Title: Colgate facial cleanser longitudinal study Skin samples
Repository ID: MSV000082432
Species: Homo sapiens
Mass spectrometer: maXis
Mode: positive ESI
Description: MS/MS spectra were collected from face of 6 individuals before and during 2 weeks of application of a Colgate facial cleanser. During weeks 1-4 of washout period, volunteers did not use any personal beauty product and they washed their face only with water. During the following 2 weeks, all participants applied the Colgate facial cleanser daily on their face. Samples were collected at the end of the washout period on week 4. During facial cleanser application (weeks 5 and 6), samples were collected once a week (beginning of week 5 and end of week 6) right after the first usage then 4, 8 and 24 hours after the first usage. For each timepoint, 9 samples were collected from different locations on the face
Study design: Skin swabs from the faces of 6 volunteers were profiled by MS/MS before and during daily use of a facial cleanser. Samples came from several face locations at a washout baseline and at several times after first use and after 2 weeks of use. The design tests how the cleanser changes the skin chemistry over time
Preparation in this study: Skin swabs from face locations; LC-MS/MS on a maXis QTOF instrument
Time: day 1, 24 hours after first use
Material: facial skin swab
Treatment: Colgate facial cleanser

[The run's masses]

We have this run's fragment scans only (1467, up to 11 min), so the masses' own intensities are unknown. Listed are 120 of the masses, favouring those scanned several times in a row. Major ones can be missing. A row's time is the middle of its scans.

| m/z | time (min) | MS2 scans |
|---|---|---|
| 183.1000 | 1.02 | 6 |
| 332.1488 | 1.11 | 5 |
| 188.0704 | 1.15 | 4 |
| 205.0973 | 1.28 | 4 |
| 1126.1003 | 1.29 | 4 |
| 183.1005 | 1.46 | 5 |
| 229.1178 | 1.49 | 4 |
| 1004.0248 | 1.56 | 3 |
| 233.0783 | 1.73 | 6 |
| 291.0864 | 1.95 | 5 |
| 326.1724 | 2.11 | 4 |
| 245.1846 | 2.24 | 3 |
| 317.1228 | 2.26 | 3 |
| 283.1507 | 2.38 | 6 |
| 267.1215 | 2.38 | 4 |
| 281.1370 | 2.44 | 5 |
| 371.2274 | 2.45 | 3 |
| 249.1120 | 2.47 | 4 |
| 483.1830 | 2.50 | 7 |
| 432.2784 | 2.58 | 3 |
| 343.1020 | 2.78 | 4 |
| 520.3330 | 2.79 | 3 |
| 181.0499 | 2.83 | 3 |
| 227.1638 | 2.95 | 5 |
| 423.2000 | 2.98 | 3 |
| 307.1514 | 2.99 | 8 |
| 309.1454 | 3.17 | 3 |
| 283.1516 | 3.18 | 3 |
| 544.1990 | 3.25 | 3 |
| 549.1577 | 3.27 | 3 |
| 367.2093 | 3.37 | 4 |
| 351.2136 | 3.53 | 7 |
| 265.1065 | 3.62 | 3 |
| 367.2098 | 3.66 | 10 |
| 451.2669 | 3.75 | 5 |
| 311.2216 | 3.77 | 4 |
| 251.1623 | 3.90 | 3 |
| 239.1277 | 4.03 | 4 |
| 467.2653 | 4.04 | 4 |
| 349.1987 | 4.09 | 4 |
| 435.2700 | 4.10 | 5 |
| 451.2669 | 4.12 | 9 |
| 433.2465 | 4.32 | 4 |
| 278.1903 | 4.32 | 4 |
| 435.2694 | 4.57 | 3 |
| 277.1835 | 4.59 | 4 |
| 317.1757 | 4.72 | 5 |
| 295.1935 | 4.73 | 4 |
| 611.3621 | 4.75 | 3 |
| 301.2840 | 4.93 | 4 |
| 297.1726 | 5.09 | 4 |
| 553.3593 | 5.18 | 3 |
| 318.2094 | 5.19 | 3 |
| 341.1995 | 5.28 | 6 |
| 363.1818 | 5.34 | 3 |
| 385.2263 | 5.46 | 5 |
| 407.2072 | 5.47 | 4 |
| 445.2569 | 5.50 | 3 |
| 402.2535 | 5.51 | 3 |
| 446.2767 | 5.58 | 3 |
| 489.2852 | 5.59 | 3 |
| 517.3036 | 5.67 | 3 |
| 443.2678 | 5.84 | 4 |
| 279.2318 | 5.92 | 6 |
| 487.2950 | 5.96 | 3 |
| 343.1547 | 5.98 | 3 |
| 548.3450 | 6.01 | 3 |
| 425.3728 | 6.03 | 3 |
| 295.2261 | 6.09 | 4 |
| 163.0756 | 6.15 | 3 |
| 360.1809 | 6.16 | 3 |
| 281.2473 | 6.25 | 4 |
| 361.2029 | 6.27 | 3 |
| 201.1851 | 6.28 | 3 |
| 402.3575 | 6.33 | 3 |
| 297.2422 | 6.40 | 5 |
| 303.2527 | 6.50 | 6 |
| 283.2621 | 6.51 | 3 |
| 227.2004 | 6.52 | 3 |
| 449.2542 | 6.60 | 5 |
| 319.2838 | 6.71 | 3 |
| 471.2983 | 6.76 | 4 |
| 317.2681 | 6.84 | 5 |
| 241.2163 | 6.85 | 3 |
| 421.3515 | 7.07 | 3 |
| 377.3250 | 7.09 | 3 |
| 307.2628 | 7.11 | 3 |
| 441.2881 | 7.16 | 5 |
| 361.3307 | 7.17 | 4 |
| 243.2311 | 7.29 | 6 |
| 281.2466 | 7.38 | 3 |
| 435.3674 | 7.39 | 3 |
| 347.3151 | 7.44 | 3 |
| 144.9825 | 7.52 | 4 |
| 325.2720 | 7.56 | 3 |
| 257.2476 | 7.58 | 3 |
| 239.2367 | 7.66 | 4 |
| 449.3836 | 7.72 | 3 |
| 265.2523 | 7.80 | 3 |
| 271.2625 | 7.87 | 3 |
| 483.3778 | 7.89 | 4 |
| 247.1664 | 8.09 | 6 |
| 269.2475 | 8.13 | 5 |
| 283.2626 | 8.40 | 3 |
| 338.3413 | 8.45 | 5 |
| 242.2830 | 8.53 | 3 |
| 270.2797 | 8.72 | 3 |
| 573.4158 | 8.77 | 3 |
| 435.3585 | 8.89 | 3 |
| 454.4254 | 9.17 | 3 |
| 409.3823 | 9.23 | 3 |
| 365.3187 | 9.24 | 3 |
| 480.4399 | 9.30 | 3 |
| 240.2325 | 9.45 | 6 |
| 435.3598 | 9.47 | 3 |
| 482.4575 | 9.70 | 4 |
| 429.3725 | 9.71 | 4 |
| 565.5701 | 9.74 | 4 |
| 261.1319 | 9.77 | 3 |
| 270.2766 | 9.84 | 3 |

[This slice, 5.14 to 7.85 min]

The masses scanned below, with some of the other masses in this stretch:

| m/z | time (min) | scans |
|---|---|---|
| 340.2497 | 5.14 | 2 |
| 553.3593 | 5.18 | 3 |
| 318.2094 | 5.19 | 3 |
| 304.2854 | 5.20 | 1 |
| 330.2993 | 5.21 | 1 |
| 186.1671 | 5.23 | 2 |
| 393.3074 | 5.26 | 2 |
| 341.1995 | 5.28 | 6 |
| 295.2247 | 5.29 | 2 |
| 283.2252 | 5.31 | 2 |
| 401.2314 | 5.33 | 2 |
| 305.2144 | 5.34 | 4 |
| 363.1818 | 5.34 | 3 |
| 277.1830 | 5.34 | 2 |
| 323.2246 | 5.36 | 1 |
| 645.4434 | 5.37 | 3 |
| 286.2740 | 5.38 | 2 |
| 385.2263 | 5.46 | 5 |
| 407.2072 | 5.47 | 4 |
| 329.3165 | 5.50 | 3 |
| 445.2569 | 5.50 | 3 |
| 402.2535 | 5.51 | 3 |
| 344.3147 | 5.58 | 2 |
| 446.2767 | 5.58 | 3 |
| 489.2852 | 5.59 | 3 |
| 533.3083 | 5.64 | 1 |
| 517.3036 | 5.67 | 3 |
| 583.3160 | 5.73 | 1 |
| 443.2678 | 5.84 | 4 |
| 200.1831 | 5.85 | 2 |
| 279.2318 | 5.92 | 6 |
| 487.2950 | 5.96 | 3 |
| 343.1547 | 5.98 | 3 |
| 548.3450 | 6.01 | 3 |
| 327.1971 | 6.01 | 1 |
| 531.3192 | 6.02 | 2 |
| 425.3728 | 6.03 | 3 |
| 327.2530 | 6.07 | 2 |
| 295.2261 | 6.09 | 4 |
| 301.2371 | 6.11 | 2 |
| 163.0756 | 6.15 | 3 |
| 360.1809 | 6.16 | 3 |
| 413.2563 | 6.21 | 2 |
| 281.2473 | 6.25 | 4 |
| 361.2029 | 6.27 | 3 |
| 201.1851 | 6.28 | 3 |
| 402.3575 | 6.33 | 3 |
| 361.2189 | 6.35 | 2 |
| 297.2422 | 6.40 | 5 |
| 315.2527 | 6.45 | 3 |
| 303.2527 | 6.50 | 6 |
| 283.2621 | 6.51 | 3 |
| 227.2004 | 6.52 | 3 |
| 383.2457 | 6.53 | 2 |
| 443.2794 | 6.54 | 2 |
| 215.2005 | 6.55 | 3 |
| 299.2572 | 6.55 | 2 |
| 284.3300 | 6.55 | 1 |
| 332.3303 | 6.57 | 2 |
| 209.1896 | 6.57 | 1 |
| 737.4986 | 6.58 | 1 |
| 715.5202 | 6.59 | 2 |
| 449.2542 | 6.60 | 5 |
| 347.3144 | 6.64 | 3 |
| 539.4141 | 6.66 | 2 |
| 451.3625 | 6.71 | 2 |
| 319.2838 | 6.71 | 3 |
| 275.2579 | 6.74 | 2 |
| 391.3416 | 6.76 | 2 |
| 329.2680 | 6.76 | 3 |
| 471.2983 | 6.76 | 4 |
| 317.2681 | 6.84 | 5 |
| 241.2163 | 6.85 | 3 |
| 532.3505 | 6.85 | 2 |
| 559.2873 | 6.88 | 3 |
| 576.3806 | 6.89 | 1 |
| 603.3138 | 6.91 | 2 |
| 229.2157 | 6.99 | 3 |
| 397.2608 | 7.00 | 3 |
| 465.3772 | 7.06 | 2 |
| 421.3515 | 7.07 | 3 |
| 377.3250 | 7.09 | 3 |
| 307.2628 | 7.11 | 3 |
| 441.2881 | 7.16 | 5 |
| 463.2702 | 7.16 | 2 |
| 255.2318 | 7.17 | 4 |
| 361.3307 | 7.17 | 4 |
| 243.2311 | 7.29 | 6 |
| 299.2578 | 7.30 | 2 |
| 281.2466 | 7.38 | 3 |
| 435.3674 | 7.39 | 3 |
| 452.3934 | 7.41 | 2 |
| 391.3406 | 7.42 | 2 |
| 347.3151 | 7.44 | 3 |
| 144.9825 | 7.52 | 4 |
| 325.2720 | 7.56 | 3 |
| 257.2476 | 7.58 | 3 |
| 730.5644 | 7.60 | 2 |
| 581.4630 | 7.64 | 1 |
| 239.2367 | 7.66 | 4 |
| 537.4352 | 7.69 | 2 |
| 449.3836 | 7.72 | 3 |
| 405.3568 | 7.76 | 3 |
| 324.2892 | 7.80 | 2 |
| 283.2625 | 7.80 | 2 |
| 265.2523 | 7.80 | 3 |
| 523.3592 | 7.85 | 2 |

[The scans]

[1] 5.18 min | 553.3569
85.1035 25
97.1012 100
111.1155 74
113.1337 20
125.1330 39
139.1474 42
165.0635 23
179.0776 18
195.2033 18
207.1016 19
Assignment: Low-mass fragments fit 139.1474 C10H19+, 125.1330 C9H17+, 111.1155 C8H15+, 97.1012 C7H13+.

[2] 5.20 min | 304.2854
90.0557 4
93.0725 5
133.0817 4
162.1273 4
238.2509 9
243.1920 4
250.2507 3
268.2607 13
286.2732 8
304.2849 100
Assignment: Best ion formula, uncertain: C17H38NO3+.

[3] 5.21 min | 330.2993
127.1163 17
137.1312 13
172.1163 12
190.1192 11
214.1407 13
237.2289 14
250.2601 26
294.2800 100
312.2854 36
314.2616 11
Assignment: The ion is C19H40NO3+.

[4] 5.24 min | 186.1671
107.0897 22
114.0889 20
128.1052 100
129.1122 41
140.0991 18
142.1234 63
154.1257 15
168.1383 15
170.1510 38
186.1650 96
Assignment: Unknown.

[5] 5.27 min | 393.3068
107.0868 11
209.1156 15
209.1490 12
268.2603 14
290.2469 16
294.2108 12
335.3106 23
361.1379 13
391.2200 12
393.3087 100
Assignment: Best ion formula, uncertain: C21H42N2NaO3+. This scan alone may not settle the call.

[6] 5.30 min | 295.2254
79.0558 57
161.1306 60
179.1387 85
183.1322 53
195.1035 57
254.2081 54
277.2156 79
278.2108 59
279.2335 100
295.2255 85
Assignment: The ion is C18H31O3+. Some main peaks are unassigned, so the spectrum may be mixed.

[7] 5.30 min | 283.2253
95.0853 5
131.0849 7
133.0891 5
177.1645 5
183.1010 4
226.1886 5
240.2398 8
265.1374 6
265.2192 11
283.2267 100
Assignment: Best ion formula, uncertain: C17H31O3+. The call may need more than this one scan.

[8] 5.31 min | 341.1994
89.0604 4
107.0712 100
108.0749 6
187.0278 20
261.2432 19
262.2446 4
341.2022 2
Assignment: Tentatively 2-(2-undecoxyethoxy)ethyl hydrogen sulfate, CCCCCCCCCCCOCCOCCOS(=O)(=O)O or a related isomer (C15H32O6S, [M+H]+). Class: Organic sulfuric acids and derivatives.
Peak assignments: 89.0604 = C4H9O2+ | 107.0712 = C4H11O3+ | 187.0278 = C4H11O6S+ | 261.2432 = C15H33O3+ | 341.2022 = C15H33O6S+ precursor

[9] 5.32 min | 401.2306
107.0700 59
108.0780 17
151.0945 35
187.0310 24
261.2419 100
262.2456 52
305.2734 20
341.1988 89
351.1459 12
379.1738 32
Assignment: Best ion formula, uncertain: C24H33O5+. This scan alone may not settle the call. Some main peaks are unassigned, so the spectrum may be mixed.

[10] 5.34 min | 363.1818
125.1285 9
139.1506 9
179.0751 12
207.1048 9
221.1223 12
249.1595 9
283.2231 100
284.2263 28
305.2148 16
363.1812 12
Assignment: Comes out with scan 8, and the two masses fit one molecule, C15H32O6S, as [M+H]+ there and [M+Na]+ here. That would make the ion C15H32NaO6S+.
Peak assignments: 207.1048 = C9H19O3S+ | 283.2231 = C15H32NaO3+ | 363.1812 = C15H32NaO6S+ precursor
Candidates for C15H32O6S [M+Na]+, with the chance of each: 2-(2-undecoxyethoxy)ethyl hydrogen sulfate, CCCCCCCCCCCOCCOCCOS(=O)(=O)O, p=18% | (3-dodecoxy-2-hydroxypropyl) hydrogen sulfate, CCCCCCCCCCCCOCC(O)COS(=O)(=O)O, p=9% | (2-dodecoxy-3-hydroxypropyl) hydrogen sulfate, CCCCCCCCCCCCOC(CO)COS(=O)(=O)O, p=3% | none of these, p=70%

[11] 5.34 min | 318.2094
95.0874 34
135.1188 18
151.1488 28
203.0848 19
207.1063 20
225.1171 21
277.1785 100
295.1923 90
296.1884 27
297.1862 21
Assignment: Best ion formula, uncertain: C16H32NO3S+. This scan alone may not settle the call. Some main peaks are unassigned, so the spectrum may be mixed.

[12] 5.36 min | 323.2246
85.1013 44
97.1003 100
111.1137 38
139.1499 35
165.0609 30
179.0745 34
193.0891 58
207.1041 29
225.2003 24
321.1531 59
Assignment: Low-mass fragments fit 97.1003 C7H13+, 85.1013 C6H13+.

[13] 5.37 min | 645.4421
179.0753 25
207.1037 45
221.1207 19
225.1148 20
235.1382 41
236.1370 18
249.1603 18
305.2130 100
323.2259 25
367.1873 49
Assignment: The ion is C32H69O8S2+. This scan alone may not settle the call.
Peak assignments: 207.1037 = C9H19O3S+ | 221.1207 = C10H21O3S+ | 225.1148 = C9H21O4S+ | 323.2259 = C16H35O4S+

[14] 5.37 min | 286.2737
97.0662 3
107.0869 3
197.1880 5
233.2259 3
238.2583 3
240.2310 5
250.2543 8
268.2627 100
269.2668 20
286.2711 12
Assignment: The ion is C17H36NO2+. This scan alone may not settle the call.
Peak assignments: 197.1880 = C13H25O+ | 240.2310 = C15H30NO+ | 250.2543 = C17H32N+ | 268.2627 = C17H34NO+ | 286.2711 = C17H36NO2+ precursor

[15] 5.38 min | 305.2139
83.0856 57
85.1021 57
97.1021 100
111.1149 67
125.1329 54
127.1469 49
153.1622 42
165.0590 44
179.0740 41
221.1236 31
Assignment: Best ion formula, uncertain: C16H33O3S+. This scan alone may not settle the call.
Peak assignments: 83.0856 = C6H11+ | 85.1021 = C6H13+ | 97.1021 = C7H13+ | 125.1329 = C9H17+ | 127.1469 = C9H19+ | 153.1622 = C11H21+ | 165.0590 = C6H13O3S+ | 179.0740 = C7H15O3S+

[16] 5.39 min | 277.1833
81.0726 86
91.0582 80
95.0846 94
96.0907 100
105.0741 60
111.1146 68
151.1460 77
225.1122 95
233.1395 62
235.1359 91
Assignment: Precursor loses C3H6 to 235.1359.

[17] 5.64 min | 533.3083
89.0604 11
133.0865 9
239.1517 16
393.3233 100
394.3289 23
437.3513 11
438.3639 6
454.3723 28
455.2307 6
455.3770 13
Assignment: Best ion formula, uncertain: C30H45O8+. The call may need more than this one scan. Some main peaks are unassigned, so the spectrum may be mixed.

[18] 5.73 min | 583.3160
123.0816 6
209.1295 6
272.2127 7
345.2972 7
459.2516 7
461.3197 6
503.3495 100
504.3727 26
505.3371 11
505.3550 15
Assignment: Best ion formula, uncertain: C25H52NaO11S+. This ion alone may not settle the call. Some main peaks are unassigned, so the spectrum may be mixed.

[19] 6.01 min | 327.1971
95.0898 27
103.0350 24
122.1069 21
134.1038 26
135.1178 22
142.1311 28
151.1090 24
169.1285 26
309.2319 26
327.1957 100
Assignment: Best ion formula, uncertain: C18H31O3S+. This scan alone may not settle the call. Some main peaks are unassigned, so the spectrum may be mixed.

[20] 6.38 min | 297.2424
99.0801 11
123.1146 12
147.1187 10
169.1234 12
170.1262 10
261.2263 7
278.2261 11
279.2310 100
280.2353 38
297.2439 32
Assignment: The ion is C18H33O3+.
Peak assignments: 99.0801 = C6H11O+ | 169.1234 = C10H17O2+ | 279.2310 = C18H31O2+ | 297.2439 = C18H33O3+ precursor

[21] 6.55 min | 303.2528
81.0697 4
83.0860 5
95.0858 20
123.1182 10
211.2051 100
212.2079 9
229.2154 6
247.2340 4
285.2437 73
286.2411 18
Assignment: A weak lead: MG 14:0, C17H34O4, [M+H]+.
Peak assignments: 83.0860 = C6H11+ | 95.0858 = C7H11+ | 211.2051 = C14H27O+ | 229.2154 = C14H29O2+ | 285.2437 = C17H33O3+

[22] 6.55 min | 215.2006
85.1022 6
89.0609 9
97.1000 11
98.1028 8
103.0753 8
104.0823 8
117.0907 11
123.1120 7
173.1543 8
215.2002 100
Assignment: Ion C13H27O2+, likely [M+H]+ of C13H26O2; structure open.
Peak assignments: 85.1022 = C6H13+ | 97.1000 = C7H13+ | 103.0753 = C5H11O2+ | 117.0907 = C6H13O2+ | 173.1543 = C10H21O2+ | 215.2002 = C13H27O2+ precursor
Candidates for C13H26O2 [M+H]+, with the chance of each: Undecyl acetate, CCCCCCCCCCCOC(C)=O, p=21% | Methyl laurate, CCCCCCCCCCCC(=O)OC, p=7% | Propyl decanoate, CCCCCCCCCC(=O)OCCC, p=3% | none of these, p=69%

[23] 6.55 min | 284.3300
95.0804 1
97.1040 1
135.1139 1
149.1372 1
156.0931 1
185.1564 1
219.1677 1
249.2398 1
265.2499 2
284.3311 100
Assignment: Best ion formula, uncertain: C19H42N+. This scan alone may not settle the call.

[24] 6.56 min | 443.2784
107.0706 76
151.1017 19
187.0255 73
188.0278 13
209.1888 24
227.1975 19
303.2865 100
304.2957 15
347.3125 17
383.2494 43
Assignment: Low-mass fragments fit 107.0706 C4H11O3+.

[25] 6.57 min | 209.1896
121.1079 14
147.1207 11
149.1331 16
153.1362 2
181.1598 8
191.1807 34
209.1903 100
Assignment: The ion is C14H25O+. This scan alone may not settle the call.

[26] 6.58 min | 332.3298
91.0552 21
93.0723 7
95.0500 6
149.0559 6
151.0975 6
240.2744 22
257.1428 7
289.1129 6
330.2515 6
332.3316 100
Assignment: The ion is C23H42N+.

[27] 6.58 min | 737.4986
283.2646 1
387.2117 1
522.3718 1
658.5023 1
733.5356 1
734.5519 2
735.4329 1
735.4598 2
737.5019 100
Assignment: Best ion formula, uncertain: C36H74NaO13+. This ion alone may not settle the call.

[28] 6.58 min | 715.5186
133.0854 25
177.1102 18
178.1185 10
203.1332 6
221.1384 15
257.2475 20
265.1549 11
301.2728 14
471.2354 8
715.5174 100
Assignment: Tentatively CCCCCCCCCCCCOCCOCCOCCOCCOCCOCCOCCOCCOCCOCCOCCOCCO or a related isomer (C36H74O13, [M+H]+).

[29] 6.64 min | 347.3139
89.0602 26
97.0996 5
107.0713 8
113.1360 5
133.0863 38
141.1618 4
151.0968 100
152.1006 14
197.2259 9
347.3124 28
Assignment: The ion is C20H43O4+. Class: Organooxygen compounds.
Peak assignments: 107.0713 = C4H11O3+ | 151.0968 = C6H15O4+ | 197.2259 = C14H29+ | 347.3124 = C20H43O4+ precursor

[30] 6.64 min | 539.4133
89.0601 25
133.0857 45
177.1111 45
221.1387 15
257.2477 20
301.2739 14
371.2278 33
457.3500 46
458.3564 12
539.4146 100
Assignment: Ion C28H59O9+, likely [M+H]+ of C28H58O9; structure open. Class: Organooxygen compounds.
Peak assignments: 89.0601 = C4H9O2+ | 133.0857 = C6H13O3+ | 177.1111 = C8H17O4+ | 221.1387 = C10H21O5+ | 257.2477 = C16H33O2+ | 301.2739 = C18H37O3+ | 371.2278 = C16H35O9+ | 457.3500 = C26H49O6+ | 539.4146 = C28H59O9+ precursor
Candidates for C28H58O9 [M+H]+, with the chance of each: Octaethylene glycol monododecyl ether, CCCCCCCCCCCCOCCOCCOCCOCCOCCOCCOCCOCCO, p=34% | none of these, p=66%

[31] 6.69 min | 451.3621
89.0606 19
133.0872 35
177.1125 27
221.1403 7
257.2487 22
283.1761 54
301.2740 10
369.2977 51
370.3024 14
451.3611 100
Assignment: Ion C24H51O7+, likely [M+H]+ of C24H50O7; structure open. Class: Organooxygen compounds.
Peak assignments: 257.2487 = C16H33O2+ | 283.1761 = C12H27O7+ | 301.2740 = C18H37O3+ | 369.2977 = C22H41O4+ | 451.3611 = C24H51O7+ precursor

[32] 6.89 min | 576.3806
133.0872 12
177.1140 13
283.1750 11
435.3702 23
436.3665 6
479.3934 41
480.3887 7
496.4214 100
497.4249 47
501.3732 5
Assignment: Best ion formula, uncertain: C26H58NO10S+.

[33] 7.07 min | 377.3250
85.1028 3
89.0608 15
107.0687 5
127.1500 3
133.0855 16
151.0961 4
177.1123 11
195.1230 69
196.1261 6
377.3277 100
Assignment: Ion C21H45O5+, likely [M+H]+ of C21H44O5; structure open. Class: Organooxygen compounds.
Peak assignments: 151.0961 = C6H15O4+ | 195.1230 = C8H19O5+ | 377.3277 = C21H45O5+ precursor
Candidates for C21H44O5 [M+H]+, with the chance of each: 2-[2-[2-(2-tridecoxyethoxy)ethoxy]ethoxy]ethanol, CCCCCCCCCCCCCOCCOCCOCCOCCO, p=43% | 2-[2-[2-[2-(11-methyldodecoxy)ethoxy]ethoxy]ethoxy]ethanol, CC(C)CCCCCCCCCCOCCOCCOCCOCCO, p=5% | none of these, p=52%

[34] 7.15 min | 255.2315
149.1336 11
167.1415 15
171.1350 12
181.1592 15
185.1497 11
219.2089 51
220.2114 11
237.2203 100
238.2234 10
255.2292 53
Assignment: The ion is C16H31O2+.
Peak assignments: 167.1415 = C11H19O+ | 181.1592 = C12H21O+ | 219.2089 = C16H27+ | 237.2203 = C16H29O+ | 255.2292 = C16H31O2+ precursor

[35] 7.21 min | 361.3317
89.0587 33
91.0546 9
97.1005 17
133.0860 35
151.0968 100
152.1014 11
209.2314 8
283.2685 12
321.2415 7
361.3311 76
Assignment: Ion C21H45O4+, likely [M+H]+ of C21H44O4; structure open. Class: Organooxygen compounds.
Peak assignments: 91.0546 = C7H7+ | 97.1005 = C7H13+ | 151.0968 = C6H15O4+ | 361.3311 = C21H45O4+ precursor
Candidates for C21H44O4 [M+H]+, with the chance of each: 2-[2-(2-pentadecoxyethoxy)ethoxy]ethanol, CCCCCCCCCCCCCCCOCCOCCOCCO, p=48% | 1-[2-[2-(2-pentoxyethoxy)ethoxy]ethoxy]decane, CCCCCCCCCCOCCOCCOCCOCCCCC, p=4% | none of these, p=48%

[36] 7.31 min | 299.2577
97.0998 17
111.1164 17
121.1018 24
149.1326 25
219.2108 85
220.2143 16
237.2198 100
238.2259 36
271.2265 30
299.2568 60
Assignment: The ion is C18H35O3+.
Peak assignments: 97.0998 = C7H13+ | 111.1164 = C8H15+ | 121.1018 = C9H13+ | 149.1326 = C11H17+ | 219.2108 = C16H27+ | 237.2198 = C16H29O+ | 271.2265 = C16H31O3+ | 299.2568 = C18H35O3+ precursor

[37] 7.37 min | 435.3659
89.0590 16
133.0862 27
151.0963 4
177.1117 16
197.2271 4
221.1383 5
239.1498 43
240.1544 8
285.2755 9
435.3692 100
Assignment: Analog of Laureth-5 (CCCCCCCCCCCCOCCOCCOCCOCCOCCO); mass difference +28.0313, +C2H4. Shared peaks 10, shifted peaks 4. That gives C24H50O6 ([M+H]+). Probably C2H4 more (chain two carbons longer, or two methyls); the site is not known. The scaffold is a hypothesis.
Peak assignments: 151.0963 = C6H15O4+ | 197.2271 = C14H29+ | 239.1498 = C10H23O6+ | 435.3692 = C24H51O6+ precursor

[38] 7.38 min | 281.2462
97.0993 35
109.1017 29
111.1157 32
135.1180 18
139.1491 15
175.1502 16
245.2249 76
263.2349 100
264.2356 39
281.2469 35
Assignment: The ion is C18H33O2+. Class: Fatty Acyls.
Peak assignments: 109.1017 = C8H13+ | 111.1157 = C8H15+ | 139.1491 = C10H19+ | 245.2249 = C18H29+ | 263.2349 = C18H31O+ | 281.2469 = C18H33O2+ precursor

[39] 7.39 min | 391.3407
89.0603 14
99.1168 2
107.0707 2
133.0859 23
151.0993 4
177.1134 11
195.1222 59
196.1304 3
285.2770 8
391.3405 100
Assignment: Ion C22H47O5+, likely [M+H]+ of C22H46O5; structure open. Class: Organooxygen compounds.
Peak assignments: 195.1222 = C8H19O5+ | 285.2770 = C18H37O2+ | 391.3405 = C22H47O5+ precursor
Candidates for C22H46O5 [M+H]+, with the chance of each: 2-[2-[2-(2-tetradecoxyethoxy)ethoxy]ethoxy]ethanol, CCCCCCCCCCCCCCOCCOCCOCCOCCO, p=48% | none of these, p=52%

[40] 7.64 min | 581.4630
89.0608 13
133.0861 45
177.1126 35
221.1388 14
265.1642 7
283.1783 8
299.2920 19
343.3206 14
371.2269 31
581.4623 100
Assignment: Ion C31H65O9+, likely [M+H]+ of C31H64O9; structure open. Class: Organooxygen compounds.
Peak assignments: 265.1642 = C12H25O6+ | 299.2920 = C19H39O2+ | 343.3206 = C21H43O3+ | 371.2269 = C16H35O9+ | 581.4623 = C31H65O9+ precursor
Candidates for C31H64O9 [M+H]+, with the chance of each: CCCCCCCCCCCCCCCOCCOCCOCCOCCOCCOCCOCCOCCO, p=28% | none of these, p=72%

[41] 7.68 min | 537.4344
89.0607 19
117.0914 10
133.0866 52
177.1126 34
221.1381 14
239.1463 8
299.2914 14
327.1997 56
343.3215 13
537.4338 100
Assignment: Ion C29H61O8+, likely [M+H]+ of C29H60O8; structure open. Class: Organooxygen compounds.
Peak assignments: 117.0914 = C6H13O2+ | 327.1997 = C14H31O8+ | 343.3215 = C21H43O3+ | 537.4338 = C29H61O8+ precursor
Candidates for C29H60O8 [M+H]+, with the chance of each: CCCCCCCCCCCCCCCOCCOCCOCCOCCOCCOCCOCCO, p=29% | none of these, p=71%

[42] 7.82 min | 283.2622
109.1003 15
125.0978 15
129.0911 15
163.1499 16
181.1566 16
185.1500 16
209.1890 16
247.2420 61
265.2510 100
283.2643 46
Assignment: The ion is C18H35O2+.
Peak assignments: 109.1003 = C8H13+ | 129.0911 = C7H13O2+ | 209.1890 = C14H25O+ | 247.2420 = C18H31+ | 265.2510 = C18H33O+ | 283.2643 = C18H35O2+ precursor

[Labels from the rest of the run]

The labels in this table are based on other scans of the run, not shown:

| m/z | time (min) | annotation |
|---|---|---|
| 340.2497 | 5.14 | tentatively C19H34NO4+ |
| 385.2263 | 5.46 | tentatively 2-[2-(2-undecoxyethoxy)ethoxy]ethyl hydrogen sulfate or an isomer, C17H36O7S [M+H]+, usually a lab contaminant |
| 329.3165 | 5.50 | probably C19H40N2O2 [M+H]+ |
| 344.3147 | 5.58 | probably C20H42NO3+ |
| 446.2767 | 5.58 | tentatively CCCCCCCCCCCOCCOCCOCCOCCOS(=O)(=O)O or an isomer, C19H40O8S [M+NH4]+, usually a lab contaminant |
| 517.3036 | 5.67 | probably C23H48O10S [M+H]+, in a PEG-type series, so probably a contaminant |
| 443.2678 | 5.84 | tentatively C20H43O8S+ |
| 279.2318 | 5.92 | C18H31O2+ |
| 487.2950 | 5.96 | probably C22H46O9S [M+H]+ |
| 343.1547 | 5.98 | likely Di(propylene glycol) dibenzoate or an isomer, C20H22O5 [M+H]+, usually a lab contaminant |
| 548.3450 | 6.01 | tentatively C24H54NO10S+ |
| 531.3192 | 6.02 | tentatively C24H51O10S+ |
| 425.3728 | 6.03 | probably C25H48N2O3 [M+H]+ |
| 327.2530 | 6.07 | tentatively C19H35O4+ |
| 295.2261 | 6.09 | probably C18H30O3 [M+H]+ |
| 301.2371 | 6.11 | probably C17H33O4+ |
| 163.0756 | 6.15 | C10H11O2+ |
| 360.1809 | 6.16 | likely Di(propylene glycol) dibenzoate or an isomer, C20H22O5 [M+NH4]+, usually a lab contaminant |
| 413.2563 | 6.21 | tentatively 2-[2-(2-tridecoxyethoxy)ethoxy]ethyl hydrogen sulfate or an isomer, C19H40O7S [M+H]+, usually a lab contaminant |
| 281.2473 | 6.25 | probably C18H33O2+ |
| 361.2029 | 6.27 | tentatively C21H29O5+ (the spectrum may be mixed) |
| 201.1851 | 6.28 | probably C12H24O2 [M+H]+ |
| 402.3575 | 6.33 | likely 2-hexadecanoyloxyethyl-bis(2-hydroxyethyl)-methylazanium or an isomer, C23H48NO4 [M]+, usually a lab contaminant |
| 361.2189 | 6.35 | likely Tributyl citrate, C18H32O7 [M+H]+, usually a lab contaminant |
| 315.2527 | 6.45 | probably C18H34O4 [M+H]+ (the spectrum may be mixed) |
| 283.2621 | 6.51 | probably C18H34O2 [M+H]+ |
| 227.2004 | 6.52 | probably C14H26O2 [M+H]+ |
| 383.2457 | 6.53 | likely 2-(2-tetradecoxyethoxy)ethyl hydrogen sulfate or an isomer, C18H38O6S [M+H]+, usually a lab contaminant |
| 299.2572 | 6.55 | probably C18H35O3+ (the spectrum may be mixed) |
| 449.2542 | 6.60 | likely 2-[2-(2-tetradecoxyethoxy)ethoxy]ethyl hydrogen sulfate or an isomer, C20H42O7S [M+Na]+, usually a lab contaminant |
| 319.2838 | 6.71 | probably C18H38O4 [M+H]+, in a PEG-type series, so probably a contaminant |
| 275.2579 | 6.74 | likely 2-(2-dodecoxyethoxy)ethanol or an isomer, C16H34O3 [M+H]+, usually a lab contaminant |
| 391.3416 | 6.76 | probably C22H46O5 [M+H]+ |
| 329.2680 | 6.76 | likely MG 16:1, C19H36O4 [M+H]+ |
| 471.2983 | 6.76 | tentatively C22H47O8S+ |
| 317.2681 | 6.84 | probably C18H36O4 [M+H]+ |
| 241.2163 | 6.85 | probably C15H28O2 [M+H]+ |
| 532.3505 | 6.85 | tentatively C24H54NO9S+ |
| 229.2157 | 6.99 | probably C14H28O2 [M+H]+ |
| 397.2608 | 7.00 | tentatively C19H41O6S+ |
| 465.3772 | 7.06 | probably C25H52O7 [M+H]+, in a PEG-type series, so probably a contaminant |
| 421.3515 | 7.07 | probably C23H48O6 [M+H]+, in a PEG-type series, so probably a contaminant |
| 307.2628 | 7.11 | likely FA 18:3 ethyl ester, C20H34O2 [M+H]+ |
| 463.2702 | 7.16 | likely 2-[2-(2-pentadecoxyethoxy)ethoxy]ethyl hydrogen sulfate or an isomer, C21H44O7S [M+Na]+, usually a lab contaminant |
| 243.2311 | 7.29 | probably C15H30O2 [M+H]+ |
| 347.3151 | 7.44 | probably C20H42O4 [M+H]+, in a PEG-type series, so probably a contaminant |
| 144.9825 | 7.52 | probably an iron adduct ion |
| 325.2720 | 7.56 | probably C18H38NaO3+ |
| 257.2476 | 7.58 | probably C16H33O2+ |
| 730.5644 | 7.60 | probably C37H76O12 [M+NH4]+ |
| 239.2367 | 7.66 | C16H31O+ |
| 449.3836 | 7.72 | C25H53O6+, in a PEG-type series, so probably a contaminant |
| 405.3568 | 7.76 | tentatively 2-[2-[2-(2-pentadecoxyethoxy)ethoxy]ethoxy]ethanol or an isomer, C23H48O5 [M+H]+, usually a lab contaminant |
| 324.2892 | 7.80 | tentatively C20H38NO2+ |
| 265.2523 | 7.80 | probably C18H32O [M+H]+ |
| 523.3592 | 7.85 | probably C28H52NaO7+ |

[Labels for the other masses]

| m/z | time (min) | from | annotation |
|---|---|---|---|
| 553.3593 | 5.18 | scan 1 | unknown |
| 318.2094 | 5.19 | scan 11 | tentatively C16H32NO3S+ (the spectrum may be mixed) |
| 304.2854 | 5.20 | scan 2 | tentatively C17H38NO3+ |
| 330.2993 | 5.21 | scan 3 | probably C19H40NO3+ |
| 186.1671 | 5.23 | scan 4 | unknown |
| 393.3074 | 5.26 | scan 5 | tentatively C21H42N2NaO3+ |
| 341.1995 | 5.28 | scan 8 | tentatively 2-(2-undecoxyethoxy)ethyl hydrogen sulfate or an isomer, C15H32O6S [M+H]+, usually a lab contaminant |
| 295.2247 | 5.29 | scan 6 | probably C18H31O3+ (the spectrum may be mixed) |
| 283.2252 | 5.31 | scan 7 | tentatively C17H31O3+ |
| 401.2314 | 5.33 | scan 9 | tentatively C24H33O5+ (the spectrum may be mixed) |
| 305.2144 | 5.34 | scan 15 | tentatively C16H33O3S+ |
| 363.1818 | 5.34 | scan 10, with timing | probably [M+Na]+ of the molecule that gives 341.1995 (tentatively 2-(2-undecoxyethoxy)ethyl hydrogen sulfate or an isomer), usually a lab contaminant |
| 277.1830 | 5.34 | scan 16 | unknown |
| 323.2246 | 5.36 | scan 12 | unknown |
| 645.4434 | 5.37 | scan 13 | probably C32H69O8S2+ |
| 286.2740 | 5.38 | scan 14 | probably C17H36NO2+ |
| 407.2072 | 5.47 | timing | probably [M+Na]+ of the molecule that gives 385.2263 (C17H36O7S), usually a lab contaminant |
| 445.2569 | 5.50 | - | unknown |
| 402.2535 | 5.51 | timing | probably [M+NH4]+ of the molecule that gives 385.2263 (C17H36O7S), usually a lab contaminant |
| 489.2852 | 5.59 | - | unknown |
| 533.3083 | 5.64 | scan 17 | tentatively C30H45O8+ (the spectrum may be mixed) |
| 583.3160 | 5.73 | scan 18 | tentatively C25H52NaO11S+ (the spectrum may be mixed) |
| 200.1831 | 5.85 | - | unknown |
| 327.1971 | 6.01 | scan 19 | tentatively C18H31O3S+ (the spectrum may be mixed) |
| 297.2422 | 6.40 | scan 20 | C18H33O3+ |
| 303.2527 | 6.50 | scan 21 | tentatively MG 14:0, C17H34O4 [M+H]+ |
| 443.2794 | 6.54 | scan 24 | unknown |
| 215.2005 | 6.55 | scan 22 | probably C13H26O2 [M+H]+ |
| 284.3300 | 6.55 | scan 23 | tentatively C19H42N+ |
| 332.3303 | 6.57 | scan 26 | probably C23H42N+ |
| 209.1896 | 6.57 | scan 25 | probably C14H25O+ |
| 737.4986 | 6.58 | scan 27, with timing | probably [M+Na]+ of the molecule that gives 715.5202 (C36H74O13), usually a lab contaminant |
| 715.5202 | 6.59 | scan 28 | tentatively CCCCCCCCCCCCOCCOCCOCCOCCOCCOCCOCCOCCOCCOCCOCCOCCO or an isomer, C36H74O13 [M+H]+, usually a lab contaminant |
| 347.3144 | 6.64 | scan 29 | C20H43O4+ |
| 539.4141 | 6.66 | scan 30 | probably C28H58O9 [M+H]+ |
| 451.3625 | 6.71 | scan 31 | probably C24H50O7 [M+H]+, in a PEG-type series, so probably a contaminant |
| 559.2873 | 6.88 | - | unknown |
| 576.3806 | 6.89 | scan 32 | tentatively C26H58NO10S+ |
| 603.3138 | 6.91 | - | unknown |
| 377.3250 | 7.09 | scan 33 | probably C21H44O5 [M+H]+, in a PEG-type series, so probably a contaminant |
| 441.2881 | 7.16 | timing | probably [M+H]+ of the molecule that gives 463.2702 (C21H44O7S), usually a lab contaminant |
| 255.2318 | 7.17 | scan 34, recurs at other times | C16H31O2+ (perhaps background, or a peak's tail) |
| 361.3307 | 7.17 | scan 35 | probably C21H44O4 [M+H]+ |
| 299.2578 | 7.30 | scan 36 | C18H35O3+ |
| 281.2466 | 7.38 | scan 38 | C18H33O2+ |
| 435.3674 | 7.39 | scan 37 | probably C24H50O6 [M+H]+, in a PEG-type series, so probably a contaminant |
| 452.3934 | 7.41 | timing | probably [M+NH4]+ of the molecule that gives 435.3674 (C24H50O6), in a PEG-type series, so probably a contaminant |
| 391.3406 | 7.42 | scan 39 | probably C22H46O5 [M+H]+, in a PEG-type series, so probably a contaminant |
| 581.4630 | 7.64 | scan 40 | probably C31H64O9 [M+H]+, in a PEG-type series, so probably a contaminant |
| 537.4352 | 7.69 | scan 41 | probably C29H60O8 [M+H]+, in a PEG-type series, so probably a contaminant |
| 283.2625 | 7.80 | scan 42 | C18H35O2+ |

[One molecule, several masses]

- At 5.28 min, 2 masses probably come from one molecule, tentatively 2-(2-undecoxyethoxy)ethyl hydrogen sulfate or an isomer (C15H32O6S), usually a lab contaminant: 341.1995 [M+H]+ and 363.1818 [M+Na]+.
- At 5.46 min, 3 masses probably come from one molecule, tentatively 2-[2-(2-undecoxyethoxy)ethoxy]ethyl hydrogen sulfate or an isomer (C17H36O7S), usually a lab contaminant: 385.2263 [M+H]+, 407.2072 [M+Na]+ and 402.2535 [M+NH4]+.
- At 6.59 min, 2 masses probably come from one molecule, tentatively CCCCCCCCCCCCOCCOCCOCCOCCOCCOCCOCCOCCOCCOCCOCCOCCO or an isomer (C36H74O13), usually a lab contaminant: 715.5202 [M+H]+ and 737.4986 [M+Na]+.
- At 7.16 min, 2 masses probably come from one molecule, likely 2-[2-(2-pentadecoxyethoxy)ethoxy]ethyl hydrogen sulfate or an isomer (C21H44O7S), usually a lab contaminant: 463.2702 [M+Na]+ and 441.2881 [M+H]+.
- At 7.39 min, 2 masses probably come from one molecule, C24H50O6, in a PEG-type series, so probably a contaminant: 435.3674 [M+H]+ and 452.3934 [M+NH4]+.